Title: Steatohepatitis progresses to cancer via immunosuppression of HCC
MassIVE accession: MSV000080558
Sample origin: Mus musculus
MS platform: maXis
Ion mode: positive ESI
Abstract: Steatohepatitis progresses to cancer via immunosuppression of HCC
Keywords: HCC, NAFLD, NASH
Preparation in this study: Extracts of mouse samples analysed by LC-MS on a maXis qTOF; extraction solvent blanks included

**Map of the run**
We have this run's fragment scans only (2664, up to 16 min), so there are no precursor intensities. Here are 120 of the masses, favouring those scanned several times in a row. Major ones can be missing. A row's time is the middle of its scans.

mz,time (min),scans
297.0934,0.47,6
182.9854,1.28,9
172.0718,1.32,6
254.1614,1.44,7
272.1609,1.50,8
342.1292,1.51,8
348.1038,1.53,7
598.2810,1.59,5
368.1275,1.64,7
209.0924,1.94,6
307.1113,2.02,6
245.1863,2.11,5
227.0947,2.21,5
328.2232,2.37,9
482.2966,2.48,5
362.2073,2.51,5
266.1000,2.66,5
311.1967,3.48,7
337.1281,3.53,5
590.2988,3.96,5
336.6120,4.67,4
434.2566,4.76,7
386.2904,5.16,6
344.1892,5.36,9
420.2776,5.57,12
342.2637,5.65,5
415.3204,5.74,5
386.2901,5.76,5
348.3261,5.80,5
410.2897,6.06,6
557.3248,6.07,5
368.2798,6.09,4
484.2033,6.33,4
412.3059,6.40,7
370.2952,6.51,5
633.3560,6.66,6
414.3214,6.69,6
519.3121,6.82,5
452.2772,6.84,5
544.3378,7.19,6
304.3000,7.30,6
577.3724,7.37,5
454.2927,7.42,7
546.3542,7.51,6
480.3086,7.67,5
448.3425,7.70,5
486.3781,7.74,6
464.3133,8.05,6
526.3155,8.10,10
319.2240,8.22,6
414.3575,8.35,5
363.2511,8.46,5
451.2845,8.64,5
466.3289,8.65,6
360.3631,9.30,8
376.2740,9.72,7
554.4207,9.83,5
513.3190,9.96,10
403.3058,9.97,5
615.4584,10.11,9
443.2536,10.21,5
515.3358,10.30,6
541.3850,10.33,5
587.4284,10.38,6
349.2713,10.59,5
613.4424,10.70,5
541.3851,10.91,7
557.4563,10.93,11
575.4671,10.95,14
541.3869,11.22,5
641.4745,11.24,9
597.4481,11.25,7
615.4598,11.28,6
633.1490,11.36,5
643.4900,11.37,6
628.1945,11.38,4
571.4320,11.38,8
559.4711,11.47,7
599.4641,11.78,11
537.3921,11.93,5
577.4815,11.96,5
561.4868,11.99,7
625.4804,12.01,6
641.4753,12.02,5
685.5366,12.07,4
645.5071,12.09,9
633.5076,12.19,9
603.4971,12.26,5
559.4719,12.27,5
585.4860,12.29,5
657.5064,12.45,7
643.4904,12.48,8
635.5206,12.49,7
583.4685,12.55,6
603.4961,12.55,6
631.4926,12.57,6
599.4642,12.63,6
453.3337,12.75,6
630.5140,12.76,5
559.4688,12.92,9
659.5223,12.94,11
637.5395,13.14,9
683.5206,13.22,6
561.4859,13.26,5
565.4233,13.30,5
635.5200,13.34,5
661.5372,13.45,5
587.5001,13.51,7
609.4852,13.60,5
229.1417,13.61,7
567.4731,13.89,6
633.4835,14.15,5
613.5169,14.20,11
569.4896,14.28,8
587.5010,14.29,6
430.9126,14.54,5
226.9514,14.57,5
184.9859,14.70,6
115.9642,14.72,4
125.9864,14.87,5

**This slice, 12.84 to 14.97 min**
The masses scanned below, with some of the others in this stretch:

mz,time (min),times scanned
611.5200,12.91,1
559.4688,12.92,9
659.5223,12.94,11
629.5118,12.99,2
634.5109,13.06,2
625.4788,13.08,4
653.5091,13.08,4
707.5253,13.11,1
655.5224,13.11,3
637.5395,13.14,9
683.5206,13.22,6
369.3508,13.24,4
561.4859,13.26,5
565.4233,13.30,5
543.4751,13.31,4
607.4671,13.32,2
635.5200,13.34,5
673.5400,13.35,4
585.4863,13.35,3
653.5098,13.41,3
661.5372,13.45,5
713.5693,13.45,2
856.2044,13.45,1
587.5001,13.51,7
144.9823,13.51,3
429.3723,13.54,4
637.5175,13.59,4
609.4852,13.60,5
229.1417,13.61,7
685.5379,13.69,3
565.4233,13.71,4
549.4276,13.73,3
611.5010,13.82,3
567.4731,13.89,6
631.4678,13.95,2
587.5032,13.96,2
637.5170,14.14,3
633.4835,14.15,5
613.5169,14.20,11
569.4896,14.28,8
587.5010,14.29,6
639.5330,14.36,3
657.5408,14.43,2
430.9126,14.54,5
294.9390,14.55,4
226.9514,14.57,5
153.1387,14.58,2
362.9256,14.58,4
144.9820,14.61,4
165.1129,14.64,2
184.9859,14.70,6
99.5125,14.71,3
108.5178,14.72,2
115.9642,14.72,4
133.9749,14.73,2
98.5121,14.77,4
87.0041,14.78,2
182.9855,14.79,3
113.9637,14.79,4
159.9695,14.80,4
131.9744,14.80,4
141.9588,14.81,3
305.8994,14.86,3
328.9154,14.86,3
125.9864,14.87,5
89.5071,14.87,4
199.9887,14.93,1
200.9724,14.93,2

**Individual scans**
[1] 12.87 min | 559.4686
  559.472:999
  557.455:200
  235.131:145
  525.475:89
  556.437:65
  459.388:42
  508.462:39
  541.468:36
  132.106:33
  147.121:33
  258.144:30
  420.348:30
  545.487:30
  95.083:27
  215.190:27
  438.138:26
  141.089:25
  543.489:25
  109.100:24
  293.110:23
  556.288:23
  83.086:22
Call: Ion formula probably C36H63O4+. A better scan would help confirm this.

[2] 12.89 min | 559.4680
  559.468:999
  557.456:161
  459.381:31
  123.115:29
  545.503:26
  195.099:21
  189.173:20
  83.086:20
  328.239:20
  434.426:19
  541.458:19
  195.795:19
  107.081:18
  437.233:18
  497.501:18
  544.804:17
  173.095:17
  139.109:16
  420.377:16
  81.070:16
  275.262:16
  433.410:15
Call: Ion formula probably C36H63O4+. A better scan would help confirm this.

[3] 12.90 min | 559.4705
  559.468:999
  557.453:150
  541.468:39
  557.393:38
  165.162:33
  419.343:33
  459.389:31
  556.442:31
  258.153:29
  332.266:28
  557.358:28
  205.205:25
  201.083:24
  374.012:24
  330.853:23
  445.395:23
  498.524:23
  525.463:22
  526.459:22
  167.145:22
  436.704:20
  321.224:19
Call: Ion formula probably C36H63O4+. A better scan would help confirm this.

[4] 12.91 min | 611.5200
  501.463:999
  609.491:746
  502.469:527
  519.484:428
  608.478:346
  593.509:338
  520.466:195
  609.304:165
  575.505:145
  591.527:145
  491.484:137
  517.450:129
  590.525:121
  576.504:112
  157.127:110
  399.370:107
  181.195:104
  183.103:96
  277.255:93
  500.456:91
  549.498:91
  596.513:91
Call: Neutral losses: H2O to 593.509. No formula scored well. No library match.

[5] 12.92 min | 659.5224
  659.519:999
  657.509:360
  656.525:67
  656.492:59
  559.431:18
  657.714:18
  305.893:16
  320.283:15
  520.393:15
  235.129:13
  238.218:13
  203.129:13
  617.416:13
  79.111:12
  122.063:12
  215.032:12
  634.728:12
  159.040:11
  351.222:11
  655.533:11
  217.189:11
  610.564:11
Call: Ion formula probably C39H72NaO6+. This ion alone may not settle the call.

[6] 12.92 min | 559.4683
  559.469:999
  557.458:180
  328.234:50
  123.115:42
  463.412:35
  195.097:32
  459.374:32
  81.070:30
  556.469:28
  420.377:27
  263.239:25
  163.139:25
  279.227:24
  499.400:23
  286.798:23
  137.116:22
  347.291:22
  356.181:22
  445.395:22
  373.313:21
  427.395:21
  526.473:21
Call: Ion formula probably C36H63O4+. A better scan would help confirm this.

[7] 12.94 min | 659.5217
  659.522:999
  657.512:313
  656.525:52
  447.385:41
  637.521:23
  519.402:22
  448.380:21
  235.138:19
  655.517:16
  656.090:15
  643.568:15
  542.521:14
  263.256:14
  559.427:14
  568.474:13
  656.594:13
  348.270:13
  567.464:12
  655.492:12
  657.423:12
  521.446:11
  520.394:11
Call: Ion formula probably C36H71N2O8+. This ion alone may not settle the call.

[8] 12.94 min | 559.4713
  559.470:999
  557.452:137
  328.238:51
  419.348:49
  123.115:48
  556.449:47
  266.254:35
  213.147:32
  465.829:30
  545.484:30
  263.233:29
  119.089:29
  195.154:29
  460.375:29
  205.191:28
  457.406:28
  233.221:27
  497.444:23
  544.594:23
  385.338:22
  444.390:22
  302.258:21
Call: Ion formula probably C36H63O4+. A better scan would help confirm this.

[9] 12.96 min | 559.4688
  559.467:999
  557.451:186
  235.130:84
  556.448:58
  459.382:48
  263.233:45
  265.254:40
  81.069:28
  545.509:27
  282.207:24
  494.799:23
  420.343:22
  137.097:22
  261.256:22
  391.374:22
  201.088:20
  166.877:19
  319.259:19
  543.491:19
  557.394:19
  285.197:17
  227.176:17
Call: Ion formula probably C36H63O4+. A better scan would help confirm this.

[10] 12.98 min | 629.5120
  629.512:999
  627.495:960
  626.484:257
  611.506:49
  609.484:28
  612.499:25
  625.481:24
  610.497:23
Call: Tentative formulas, best first: C40H69O5+ 0.22. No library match.

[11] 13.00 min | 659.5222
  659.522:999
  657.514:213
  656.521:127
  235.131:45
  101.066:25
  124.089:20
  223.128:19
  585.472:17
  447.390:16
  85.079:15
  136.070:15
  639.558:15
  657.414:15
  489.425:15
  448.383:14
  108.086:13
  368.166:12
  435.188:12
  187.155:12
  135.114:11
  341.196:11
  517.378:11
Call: Ion formula probably C39H72NaO6+. This ion alone may not settle the call.

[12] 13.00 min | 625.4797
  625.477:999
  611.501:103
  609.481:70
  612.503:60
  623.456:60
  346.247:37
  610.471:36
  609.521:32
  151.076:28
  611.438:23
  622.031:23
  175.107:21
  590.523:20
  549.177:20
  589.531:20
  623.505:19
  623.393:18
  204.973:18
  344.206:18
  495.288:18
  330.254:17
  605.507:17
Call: Ion formula C38H66NaO5+; adduct and structure open. This ion alone may not settle the call.

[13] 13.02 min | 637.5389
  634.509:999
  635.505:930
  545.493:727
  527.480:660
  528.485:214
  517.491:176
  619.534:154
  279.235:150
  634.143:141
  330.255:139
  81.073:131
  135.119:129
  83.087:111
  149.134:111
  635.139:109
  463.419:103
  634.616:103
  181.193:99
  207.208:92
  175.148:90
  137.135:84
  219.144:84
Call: Ion formula probably C39H73O6+. Some main peaks are unassigned, so the spectrum may be mixed.

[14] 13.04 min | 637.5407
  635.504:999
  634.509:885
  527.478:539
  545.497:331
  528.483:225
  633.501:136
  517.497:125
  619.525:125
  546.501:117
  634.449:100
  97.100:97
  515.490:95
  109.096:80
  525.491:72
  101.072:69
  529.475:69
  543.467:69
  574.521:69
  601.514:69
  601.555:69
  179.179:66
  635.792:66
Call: Ion formula probably C39H73O6+. Some main peaks are unassigned, so the spectrum may be mixed.

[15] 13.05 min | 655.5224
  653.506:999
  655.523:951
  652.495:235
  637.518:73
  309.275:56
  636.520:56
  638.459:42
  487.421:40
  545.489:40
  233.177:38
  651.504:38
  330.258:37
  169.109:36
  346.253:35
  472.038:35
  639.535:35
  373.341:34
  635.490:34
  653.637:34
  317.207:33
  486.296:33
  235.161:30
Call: Ion formula C37H71N2O7+; adduct and structure open. A better scan would help confirm this.

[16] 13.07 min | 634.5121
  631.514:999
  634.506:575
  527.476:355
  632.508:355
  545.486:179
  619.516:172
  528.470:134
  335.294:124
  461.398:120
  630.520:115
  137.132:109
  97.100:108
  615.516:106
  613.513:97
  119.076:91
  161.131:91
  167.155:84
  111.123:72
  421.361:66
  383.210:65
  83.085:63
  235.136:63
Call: Fragments with one fitting formula: 167.155 C10H19N2+, 97.100 C7H13+, 83.085 C6H11+. No formula scored well. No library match.

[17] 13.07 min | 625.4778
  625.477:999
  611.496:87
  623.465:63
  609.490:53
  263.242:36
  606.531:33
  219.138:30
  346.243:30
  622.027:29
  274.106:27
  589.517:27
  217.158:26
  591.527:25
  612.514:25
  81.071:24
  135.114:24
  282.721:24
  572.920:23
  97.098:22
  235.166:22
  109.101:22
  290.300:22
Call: Ion formula probably C38H66NaO5+. This ion alone may not settle the call.

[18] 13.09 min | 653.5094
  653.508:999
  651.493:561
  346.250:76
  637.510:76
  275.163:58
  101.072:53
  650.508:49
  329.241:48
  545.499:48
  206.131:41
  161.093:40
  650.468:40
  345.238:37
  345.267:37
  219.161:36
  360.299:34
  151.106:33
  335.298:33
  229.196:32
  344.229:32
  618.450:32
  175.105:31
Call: Fragments with one fitting formula: 151.106 C5H15N2O3+, 101.072 C4H9N2O+. No formula scored well. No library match.

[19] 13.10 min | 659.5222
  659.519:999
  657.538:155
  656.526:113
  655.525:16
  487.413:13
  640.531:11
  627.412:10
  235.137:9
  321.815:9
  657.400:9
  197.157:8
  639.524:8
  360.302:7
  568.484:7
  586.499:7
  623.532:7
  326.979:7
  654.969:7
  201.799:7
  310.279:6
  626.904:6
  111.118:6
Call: Ion formula probably C39H72NaO6+. This ion alone may not settle the call.

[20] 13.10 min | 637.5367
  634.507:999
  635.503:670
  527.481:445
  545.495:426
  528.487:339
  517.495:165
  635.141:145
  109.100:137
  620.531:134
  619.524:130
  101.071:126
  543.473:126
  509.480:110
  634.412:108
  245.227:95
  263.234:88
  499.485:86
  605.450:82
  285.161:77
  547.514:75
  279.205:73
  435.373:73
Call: Ion formula probably C39H73O6+. A better scan would help confirm this.

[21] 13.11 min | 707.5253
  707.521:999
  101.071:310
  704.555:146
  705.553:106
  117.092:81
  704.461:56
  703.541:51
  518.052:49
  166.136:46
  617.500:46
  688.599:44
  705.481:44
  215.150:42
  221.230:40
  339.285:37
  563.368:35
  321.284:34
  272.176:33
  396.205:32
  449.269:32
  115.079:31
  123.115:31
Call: Fragments with one fitting formula: 117.092 C6H13O2+, 101.071 C4H9N2O+. No formula scored well. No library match.

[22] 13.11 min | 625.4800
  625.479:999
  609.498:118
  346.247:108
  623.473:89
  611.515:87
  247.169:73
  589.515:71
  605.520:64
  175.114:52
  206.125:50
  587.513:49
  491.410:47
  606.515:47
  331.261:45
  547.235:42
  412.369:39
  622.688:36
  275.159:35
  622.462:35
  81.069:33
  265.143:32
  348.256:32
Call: Ion formula probably C38H66NaO5+. This ion alone may not settle the call.

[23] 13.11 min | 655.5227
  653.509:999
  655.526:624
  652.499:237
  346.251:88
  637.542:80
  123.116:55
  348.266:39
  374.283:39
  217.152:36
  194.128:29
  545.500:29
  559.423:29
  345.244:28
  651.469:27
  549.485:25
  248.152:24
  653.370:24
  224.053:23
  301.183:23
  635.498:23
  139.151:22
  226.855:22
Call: Ion formula probably C37H71N2O7+. A better scan would help confirm this.

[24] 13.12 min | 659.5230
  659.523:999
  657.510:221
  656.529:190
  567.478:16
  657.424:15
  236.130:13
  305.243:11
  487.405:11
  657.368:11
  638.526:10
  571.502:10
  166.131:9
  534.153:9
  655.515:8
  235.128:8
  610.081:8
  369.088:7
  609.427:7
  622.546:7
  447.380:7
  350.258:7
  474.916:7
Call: Ion formula probably C39H72NaO6+. This ion alone may not settle the call.

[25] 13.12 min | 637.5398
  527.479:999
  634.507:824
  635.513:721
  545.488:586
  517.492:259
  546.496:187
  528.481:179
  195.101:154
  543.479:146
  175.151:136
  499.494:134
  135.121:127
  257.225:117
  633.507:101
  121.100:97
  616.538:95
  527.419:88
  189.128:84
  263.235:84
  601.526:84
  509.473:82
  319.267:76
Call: Ion formula probably C39H73O6+.

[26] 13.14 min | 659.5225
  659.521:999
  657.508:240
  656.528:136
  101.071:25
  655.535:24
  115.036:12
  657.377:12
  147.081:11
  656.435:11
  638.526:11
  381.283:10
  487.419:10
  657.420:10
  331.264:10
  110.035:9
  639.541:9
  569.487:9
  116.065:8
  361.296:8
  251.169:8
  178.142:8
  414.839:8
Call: Ion formula probably C39H72NaO6+. This ion alone may not settle the call.

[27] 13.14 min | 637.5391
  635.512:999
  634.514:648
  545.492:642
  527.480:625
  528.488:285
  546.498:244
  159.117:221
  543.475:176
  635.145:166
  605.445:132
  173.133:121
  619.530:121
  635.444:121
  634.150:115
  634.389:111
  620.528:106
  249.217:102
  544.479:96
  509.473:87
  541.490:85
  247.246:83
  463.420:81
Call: Ion formula probably C39H73O6+.

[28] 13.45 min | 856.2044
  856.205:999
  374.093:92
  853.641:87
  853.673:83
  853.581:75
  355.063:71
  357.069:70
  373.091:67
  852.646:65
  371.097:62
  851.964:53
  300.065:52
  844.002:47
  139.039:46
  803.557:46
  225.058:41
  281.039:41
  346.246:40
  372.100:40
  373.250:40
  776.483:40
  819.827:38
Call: Ion formula probably C42H40NaO18+. The selected precursor is its M+1 isotope peak.

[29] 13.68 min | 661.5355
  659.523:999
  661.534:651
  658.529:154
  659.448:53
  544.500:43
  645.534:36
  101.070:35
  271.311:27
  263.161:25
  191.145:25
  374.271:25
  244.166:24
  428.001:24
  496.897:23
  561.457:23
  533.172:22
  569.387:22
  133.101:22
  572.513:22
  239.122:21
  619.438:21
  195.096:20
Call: Likely inorganic or metal-containing ion. A better scan would help confirm this. Confidence 0.67.

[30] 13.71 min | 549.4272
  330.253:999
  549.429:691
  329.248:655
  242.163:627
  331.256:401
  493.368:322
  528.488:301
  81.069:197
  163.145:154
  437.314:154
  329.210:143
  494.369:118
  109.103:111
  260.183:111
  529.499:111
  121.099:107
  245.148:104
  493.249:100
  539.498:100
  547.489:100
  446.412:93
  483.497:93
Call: Neutral losses: C4H8 to 493.368. Fragments with one fitting formula: 109.103 C8H13+. Tentative formulas, best first: C32H57N2O5+ 0.14. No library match.

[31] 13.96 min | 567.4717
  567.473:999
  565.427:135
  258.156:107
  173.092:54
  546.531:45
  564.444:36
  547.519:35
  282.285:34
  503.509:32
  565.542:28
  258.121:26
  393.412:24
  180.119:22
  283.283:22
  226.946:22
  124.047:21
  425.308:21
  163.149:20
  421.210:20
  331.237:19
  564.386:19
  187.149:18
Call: Ion formula probably C36H64NaO3+. This ion alone may not settle the call.

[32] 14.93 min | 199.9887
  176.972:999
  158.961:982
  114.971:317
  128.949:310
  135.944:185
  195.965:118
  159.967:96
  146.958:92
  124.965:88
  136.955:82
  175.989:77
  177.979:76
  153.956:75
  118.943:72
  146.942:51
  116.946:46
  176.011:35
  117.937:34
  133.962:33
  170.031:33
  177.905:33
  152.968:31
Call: Likely inorganic or metal-containing ion. Confidence 0.80.

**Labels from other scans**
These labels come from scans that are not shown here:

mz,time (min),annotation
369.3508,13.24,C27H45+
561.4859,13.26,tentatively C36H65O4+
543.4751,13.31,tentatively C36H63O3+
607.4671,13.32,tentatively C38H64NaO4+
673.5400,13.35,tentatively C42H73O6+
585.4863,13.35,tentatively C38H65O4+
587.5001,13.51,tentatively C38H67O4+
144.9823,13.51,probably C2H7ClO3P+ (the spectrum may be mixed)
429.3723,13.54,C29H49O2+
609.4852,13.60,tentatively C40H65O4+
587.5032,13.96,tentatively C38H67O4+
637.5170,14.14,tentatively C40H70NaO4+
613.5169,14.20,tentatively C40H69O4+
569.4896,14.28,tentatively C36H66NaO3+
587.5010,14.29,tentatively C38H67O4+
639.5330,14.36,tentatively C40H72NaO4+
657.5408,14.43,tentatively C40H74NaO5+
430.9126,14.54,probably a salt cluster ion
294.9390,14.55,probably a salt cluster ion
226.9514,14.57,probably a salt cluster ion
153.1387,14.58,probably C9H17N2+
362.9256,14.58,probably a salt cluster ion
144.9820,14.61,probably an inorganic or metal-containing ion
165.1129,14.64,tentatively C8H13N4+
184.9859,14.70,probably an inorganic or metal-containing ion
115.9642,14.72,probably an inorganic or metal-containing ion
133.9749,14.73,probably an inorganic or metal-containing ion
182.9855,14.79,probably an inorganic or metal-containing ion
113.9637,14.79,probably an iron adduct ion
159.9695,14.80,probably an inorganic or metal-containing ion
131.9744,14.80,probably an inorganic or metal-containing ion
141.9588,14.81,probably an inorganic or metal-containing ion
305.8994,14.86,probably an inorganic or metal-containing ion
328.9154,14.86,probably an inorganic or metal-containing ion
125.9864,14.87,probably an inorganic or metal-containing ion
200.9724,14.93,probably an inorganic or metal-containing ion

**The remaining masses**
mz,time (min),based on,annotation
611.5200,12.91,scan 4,unknown
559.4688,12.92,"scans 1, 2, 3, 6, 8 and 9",tentatively C36H63O4+
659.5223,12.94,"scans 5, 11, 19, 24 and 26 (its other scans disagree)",tentatively C39H72NaO6+
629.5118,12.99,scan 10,unknown
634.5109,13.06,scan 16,unknown
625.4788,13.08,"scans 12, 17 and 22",probably C38H66NaO5+
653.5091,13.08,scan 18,unknown
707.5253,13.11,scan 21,unknown
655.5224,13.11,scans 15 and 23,probably C37H71N2O7+
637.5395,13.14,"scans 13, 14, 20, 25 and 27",tentatively C39H73O6+ (the spectrum may be mixed)
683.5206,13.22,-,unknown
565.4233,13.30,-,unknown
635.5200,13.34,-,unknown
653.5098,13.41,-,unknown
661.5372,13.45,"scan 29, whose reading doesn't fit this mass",unknown
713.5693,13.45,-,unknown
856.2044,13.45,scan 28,perhaps an isotope peak of C42H40NaO18+
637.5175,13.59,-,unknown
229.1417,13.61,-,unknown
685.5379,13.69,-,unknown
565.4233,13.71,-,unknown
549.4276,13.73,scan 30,unknown
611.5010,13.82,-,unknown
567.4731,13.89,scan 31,tentatively C36H64NaO3+
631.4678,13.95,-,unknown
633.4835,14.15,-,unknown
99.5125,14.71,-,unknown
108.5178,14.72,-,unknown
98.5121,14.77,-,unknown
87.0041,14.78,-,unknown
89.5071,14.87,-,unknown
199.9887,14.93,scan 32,probably an inorganic or metal-containing ion